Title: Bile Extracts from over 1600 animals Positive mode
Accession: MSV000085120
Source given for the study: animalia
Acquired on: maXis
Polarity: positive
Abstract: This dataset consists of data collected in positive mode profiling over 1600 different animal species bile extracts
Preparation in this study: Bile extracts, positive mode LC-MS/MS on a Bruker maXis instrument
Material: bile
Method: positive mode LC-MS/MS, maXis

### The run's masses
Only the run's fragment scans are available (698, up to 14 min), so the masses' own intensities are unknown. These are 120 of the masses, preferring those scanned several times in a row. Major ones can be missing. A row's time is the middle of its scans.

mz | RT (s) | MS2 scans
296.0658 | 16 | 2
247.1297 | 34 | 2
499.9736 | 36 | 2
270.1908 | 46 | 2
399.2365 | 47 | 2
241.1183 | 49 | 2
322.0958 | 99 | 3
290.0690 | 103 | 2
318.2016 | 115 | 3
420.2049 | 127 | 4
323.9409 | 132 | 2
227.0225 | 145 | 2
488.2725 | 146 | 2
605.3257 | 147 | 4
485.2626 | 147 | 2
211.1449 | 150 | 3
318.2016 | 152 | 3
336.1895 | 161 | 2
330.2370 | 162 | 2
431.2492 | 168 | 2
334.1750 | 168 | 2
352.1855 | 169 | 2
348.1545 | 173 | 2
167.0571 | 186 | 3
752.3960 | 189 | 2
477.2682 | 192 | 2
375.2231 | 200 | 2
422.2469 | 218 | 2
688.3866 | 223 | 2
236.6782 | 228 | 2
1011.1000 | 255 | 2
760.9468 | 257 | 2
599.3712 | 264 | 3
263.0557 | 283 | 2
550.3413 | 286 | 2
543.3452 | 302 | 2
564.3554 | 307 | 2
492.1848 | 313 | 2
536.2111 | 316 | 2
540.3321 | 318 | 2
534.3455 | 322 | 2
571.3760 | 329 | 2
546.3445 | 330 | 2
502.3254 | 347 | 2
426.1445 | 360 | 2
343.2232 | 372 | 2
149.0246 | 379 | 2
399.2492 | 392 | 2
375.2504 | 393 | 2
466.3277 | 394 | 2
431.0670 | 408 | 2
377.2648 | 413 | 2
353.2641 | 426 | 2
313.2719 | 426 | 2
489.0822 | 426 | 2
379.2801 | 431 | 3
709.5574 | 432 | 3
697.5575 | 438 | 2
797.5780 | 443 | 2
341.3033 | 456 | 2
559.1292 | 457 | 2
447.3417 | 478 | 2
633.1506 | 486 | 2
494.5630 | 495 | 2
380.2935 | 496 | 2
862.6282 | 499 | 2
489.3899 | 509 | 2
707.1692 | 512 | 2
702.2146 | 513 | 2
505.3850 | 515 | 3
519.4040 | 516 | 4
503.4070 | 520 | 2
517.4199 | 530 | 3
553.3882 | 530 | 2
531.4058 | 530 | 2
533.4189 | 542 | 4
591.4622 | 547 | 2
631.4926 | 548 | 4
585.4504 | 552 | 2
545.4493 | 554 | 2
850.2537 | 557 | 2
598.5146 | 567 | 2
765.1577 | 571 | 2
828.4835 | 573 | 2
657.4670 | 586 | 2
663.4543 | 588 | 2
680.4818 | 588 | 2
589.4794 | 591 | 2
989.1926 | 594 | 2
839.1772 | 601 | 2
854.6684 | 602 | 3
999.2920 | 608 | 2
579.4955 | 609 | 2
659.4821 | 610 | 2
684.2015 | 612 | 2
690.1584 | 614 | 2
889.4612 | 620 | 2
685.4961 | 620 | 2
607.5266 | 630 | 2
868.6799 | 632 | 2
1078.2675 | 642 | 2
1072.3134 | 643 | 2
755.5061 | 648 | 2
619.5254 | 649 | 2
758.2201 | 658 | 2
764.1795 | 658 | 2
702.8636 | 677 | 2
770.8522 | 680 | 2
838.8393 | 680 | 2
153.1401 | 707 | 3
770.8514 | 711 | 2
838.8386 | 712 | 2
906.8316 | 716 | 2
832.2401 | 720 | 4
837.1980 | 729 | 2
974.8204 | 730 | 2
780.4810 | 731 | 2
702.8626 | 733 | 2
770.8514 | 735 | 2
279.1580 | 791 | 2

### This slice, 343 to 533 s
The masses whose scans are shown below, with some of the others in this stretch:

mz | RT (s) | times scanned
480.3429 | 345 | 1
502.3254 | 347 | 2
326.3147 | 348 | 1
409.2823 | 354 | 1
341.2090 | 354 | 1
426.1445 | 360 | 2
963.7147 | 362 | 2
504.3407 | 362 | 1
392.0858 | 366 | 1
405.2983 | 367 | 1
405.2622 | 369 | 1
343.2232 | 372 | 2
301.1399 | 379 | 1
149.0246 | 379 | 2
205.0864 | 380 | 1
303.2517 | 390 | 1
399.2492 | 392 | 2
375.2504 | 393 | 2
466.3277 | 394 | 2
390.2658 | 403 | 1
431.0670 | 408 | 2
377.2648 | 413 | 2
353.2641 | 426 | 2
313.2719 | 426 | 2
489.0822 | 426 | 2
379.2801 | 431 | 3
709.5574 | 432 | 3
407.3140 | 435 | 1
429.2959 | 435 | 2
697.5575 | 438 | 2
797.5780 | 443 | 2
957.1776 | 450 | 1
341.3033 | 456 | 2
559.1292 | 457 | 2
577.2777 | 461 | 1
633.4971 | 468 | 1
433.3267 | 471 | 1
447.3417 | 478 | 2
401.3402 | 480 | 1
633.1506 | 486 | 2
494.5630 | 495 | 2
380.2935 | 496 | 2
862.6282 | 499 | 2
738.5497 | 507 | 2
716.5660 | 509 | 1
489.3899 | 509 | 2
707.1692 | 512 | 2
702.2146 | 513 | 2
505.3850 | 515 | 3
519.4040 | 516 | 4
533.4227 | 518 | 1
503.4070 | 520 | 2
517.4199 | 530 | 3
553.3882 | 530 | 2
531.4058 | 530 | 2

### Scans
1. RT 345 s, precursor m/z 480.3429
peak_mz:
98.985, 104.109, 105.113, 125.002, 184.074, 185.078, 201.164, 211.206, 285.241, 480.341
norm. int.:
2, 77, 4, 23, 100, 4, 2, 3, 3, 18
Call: Ion C24H51NO6P+, likely [M+H]+ of C24H50NO6P; structure open.

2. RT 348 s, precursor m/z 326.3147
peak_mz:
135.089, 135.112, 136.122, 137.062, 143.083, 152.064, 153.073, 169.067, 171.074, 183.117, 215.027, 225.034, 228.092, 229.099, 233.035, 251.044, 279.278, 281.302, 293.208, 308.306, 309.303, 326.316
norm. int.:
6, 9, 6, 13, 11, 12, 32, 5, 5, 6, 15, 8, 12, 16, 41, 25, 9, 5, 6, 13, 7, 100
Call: Losses from the precursor: H2O to 308.306.

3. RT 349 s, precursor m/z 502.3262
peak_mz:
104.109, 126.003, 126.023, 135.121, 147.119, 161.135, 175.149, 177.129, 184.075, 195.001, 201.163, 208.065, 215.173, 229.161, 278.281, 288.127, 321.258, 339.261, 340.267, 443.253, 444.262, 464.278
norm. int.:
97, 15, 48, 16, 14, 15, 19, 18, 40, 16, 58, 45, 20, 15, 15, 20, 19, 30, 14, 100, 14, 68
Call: Appears at about the same time as scan 1, and together they fit one molecule, C24H50NO6P, as [M+H]+ there and [M+Na]+ here. That would make the ion C24H50NNaO6P+.

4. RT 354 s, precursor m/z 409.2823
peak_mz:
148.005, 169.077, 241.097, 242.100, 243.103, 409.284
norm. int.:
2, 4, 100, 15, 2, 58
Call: Candidate ion formulas, none certain: C26H37N2O2+, score 0.20.

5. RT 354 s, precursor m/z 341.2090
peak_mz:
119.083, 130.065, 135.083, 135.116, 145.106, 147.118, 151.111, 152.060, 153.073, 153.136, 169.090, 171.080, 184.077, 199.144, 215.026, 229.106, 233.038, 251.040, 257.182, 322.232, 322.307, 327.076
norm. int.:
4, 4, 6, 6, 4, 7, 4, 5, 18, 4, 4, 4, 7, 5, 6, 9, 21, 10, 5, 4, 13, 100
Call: The ion is C20H30NaO3+. This ion alone may not settle the call. Some main peaks are unassigned, so the spectrum may be mixed.

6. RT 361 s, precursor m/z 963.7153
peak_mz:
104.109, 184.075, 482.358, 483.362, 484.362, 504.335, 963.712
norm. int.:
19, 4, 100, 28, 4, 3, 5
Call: Ion formula probably C48H105N2O12P2+.
Peaks:
  963.712 C48H105N2O12P2+ precursor
  484.362 C27H50NO6+

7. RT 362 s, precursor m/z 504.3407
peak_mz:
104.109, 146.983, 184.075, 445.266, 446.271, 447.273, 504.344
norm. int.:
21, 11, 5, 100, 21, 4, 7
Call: A weak lead: LPC O-16:0, C24H52NO6P, [M+Na]+.
Peaks:
  504.344 C24H52NNaO6P+ precursor
  445.266 C21H43NaO6P+ (C3H9N lost)
  146.983 C4H4O4P+

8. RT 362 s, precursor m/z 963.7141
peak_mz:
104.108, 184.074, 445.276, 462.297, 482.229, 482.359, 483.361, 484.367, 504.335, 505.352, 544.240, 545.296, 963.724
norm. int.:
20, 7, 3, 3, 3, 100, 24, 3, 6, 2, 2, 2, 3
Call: Elutes with scan 7, and the two masses fit one molecule, C24H52NO6P, as [M+Na]+ there and [2M+H]+ here. That would make the ion C48H105N2O12P2+.
Peaks:
  104.108 C5H14NO+

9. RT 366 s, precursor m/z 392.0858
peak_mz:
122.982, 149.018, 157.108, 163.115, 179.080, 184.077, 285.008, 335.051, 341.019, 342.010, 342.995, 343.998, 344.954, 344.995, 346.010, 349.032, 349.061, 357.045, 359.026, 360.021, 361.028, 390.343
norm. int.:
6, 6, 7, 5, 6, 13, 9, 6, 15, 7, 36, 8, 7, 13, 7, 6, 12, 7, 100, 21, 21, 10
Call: Reads as siloxane background ion. A better scan would help confirm this.

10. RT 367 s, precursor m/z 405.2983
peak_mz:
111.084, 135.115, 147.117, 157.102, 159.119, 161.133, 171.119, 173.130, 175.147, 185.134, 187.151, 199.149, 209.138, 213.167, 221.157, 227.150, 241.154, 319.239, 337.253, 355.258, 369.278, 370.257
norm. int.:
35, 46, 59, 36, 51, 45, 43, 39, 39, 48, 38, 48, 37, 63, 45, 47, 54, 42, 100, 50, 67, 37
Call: The ion is C25H41O4+.

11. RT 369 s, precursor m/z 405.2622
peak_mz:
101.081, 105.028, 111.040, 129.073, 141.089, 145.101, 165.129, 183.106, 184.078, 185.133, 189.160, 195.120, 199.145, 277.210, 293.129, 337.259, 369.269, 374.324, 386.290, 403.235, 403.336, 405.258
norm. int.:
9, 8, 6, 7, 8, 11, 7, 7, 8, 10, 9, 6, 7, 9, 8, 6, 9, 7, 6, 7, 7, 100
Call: Ion formula probably C22H38NaO5+. This ion alone may not settle the call.

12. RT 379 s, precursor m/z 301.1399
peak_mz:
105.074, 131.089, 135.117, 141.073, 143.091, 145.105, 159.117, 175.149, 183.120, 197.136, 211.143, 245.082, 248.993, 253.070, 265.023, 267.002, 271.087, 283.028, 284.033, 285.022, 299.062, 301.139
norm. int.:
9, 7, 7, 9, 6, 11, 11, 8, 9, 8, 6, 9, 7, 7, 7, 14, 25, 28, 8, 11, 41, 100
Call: Ion formula probably C16H22NaO4+. A better scan would help confirm this. Some main peaks are unassigned, so the spectrum may be mixed.

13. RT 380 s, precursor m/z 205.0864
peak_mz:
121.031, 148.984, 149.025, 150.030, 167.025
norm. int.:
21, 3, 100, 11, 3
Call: The ion is C12H13O3+. A better scan would help confirm this. Some main peaks are unassigned, so the spectrum may be mixed.

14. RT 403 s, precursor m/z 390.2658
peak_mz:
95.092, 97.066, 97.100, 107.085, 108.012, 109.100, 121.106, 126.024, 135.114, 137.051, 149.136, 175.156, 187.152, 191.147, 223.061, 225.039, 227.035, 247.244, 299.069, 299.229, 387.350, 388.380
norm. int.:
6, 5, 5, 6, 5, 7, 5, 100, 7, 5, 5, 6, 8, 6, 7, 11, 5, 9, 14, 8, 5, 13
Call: The ion is C20H40NO4S+. Some main peaks are unassigned, so the spectrum may be mixed.

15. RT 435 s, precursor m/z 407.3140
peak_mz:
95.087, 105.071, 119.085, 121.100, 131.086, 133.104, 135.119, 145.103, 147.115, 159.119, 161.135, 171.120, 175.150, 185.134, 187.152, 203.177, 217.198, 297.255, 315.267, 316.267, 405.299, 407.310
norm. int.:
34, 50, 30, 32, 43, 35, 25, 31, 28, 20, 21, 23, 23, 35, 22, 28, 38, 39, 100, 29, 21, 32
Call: Ion C25H43O4+, likely [M+H]+ of C25H42O4; structure open.

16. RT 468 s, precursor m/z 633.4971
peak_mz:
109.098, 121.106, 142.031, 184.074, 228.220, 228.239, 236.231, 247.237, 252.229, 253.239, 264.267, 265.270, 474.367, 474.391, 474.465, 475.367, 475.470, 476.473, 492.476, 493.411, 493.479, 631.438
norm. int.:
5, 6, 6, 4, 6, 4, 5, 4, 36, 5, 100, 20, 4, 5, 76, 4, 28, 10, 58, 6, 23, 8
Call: Ion C34H70N2O6P+, likely [M+H]+ of C34H69N2O6P; structure open.
Peaks:
  492.476 C32H62NO2+
  475.367 C25H52N2O4P+
  474.465 C32H60NO+
  474.367 C26H53NO4P+
  264.267 C18H34N+
  247.237 C13H31N2O2+

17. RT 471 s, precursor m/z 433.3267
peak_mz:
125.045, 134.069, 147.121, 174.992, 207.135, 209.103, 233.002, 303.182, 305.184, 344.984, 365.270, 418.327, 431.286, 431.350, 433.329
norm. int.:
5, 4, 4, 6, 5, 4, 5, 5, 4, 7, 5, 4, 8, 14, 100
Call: Ion formula probably C25H46NaO4+. This ion alone may not settle the call.

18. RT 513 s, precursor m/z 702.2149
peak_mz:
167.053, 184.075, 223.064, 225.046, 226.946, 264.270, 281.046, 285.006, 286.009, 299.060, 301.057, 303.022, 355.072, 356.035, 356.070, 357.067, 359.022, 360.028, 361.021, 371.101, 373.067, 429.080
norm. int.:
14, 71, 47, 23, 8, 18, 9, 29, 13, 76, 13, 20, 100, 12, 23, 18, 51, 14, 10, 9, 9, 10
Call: Reads as siloxane background ion.

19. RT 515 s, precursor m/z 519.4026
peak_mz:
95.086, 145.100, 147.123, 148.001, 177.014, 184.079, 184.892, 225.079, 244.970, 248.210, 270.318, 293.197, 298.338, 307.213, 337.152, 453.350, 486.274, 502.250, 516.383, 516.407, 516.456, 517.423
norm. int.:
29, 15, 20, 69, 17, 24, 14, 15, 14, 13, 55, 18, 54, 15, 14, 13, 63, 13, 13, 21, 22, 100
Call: Small ions: 147.123 C5H15N4O+, 95.086 C7H11+.

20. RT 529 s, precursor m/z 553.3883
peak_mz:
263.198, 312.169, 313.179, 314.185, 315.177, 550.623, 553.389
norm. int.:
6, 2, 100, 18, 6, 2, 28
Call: Ion C30H58NaO5S+, likely [M+Na]+ of C30H58O5S; structure open.
Peaks:
  553.389 C30H58NaO5S+ precursor
  313.179 C15H30NaO3S+
Chance of each structure for C30H58O5S [M+Na]+:
  Didodecyl 3,3'-sulphinylbispropionate, CCCCCCCCCCCCOC(=O)CC[S+]([O-])CCC(=O)OCCCCCCCCCCCC (37%)
  not listed (63%)

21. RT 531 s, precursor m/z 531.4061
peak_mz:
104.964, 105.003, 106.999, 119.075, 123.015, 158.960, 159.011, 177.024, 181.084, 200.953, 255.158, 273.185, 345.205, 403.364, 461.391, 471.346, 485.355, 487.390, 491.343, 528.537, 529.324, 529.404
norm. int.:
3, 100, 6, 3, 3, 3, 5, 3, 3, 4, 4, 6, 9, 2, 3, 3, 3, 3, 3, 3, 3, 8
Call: Comes out with scan 20, and together they fit one molecule, C30H58O5S, as [M+Na]+ there and [M+H]+ here. That would make the ion C30H59O5S+.

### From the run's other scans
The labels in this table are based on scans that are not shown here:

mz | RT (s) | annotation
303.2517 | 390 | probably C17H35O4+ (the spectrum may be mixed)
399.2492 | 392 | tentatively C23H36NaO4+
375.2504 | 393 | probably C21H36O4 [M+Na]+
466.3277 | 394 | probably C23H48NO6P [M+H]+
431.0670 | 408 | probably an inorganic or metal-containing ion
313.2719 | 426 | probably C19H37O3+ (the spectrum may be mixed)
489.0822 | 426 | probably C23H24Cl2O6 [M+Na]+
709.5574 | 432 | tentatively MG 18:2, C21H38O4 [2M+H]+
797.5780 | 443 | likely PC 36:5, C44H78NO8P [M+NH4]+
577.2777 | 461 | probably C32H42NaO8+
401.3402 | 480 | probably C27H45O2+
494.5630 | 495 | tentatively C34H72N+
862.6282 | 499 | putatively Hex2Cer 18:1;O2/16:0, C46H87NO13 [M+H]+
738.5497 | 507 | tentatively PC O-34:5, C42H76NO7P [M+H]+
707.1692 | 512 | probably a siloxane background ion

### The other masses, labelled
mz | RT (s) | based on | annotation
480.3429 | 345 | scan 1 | probably C24H50NO6P [M+H]+
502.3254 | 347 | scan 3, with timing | probably [M+Na]+ of the molecule that gives 480.3429 (C24H50NO6P)
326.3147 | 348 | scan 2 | unknown
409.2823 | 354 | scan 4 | unknown
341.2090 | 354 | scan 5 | probably C20H30NaO3+ (the spectrum may be mixed)
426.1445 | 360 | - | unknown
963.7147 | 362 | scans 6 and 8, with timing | probably [2M+H]+ of the molecule that gives 504.3407 (tentatively LPC O-16:0)
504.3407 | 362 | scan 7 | tentatively LPC O-16:0, C24H52NO6P [M+Na]+
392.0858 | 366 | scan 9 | probably a siloxane background ion
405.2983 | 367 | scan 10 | probably C25H41O4+
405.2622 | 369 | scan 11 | tentatively C22H38NaO5+
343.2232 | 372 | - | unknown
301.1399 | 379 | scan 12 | tentatively C16H22NaO4+ (the spectrum may be mixed)
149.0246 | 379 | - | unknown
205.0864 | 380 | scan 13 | probably C12H13O3+ (the spectrum may be mixed)
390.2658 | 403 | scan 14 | probably C20H40NO4S+ (the spectrum may be mixed)
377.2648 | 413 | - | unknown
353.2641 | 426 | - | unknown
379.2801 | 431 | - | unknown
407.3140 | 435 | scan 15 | probably C25H42O4 [M+H]+
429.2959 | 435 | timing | probably [M+Na]+ of the molecule that gives 407.3140 (C25H42O4)
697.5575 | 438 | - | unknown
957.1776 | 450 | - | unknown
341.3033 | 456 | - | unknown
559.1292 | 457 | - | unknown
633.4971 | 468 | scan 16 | probably C34H69N2O6P [M+H]+
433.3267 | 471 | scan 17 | tentatively C25H46NaO4+
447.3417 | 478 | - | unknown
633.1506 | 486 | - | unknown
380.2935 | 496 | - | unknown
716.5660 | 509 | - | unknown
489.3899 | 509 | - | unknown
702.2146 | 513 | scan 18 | probably a siloxane background ion
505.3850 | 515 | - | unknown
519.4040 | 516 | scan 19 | unknown
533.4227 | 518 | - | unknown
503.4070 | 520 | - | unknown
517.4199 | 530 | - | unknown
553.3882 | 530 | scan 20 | probably C30H58O5S [M+Na]+
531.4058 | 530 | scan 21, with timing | probably [M+H]+ of the molecule that gives 553.3882 (C30H58O5S)

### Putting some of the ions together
- At 345 s, 2 masses probably come from one molecule, C24H50NO6P: 480.3429 [M+H]+ and 502.3254 [M+Na]+.
- At 362 s, 2 masses probably come from one molecule, tentatively LPC O-16:0 (C24H52NO6P): 504.3407 [M+Na]+ and 963.7147 [2M+H]+.
- At 435 s, 2 masses probably come from one molecule, C25H42O4: 407.3140 [M+H]+ and 429.2959 [M+Na]+.
- At 530 s, 2 masses probably come from one molecule, C30H58O5S: 553.3882 [M+Na]+ and 531.4058 [M+H]+.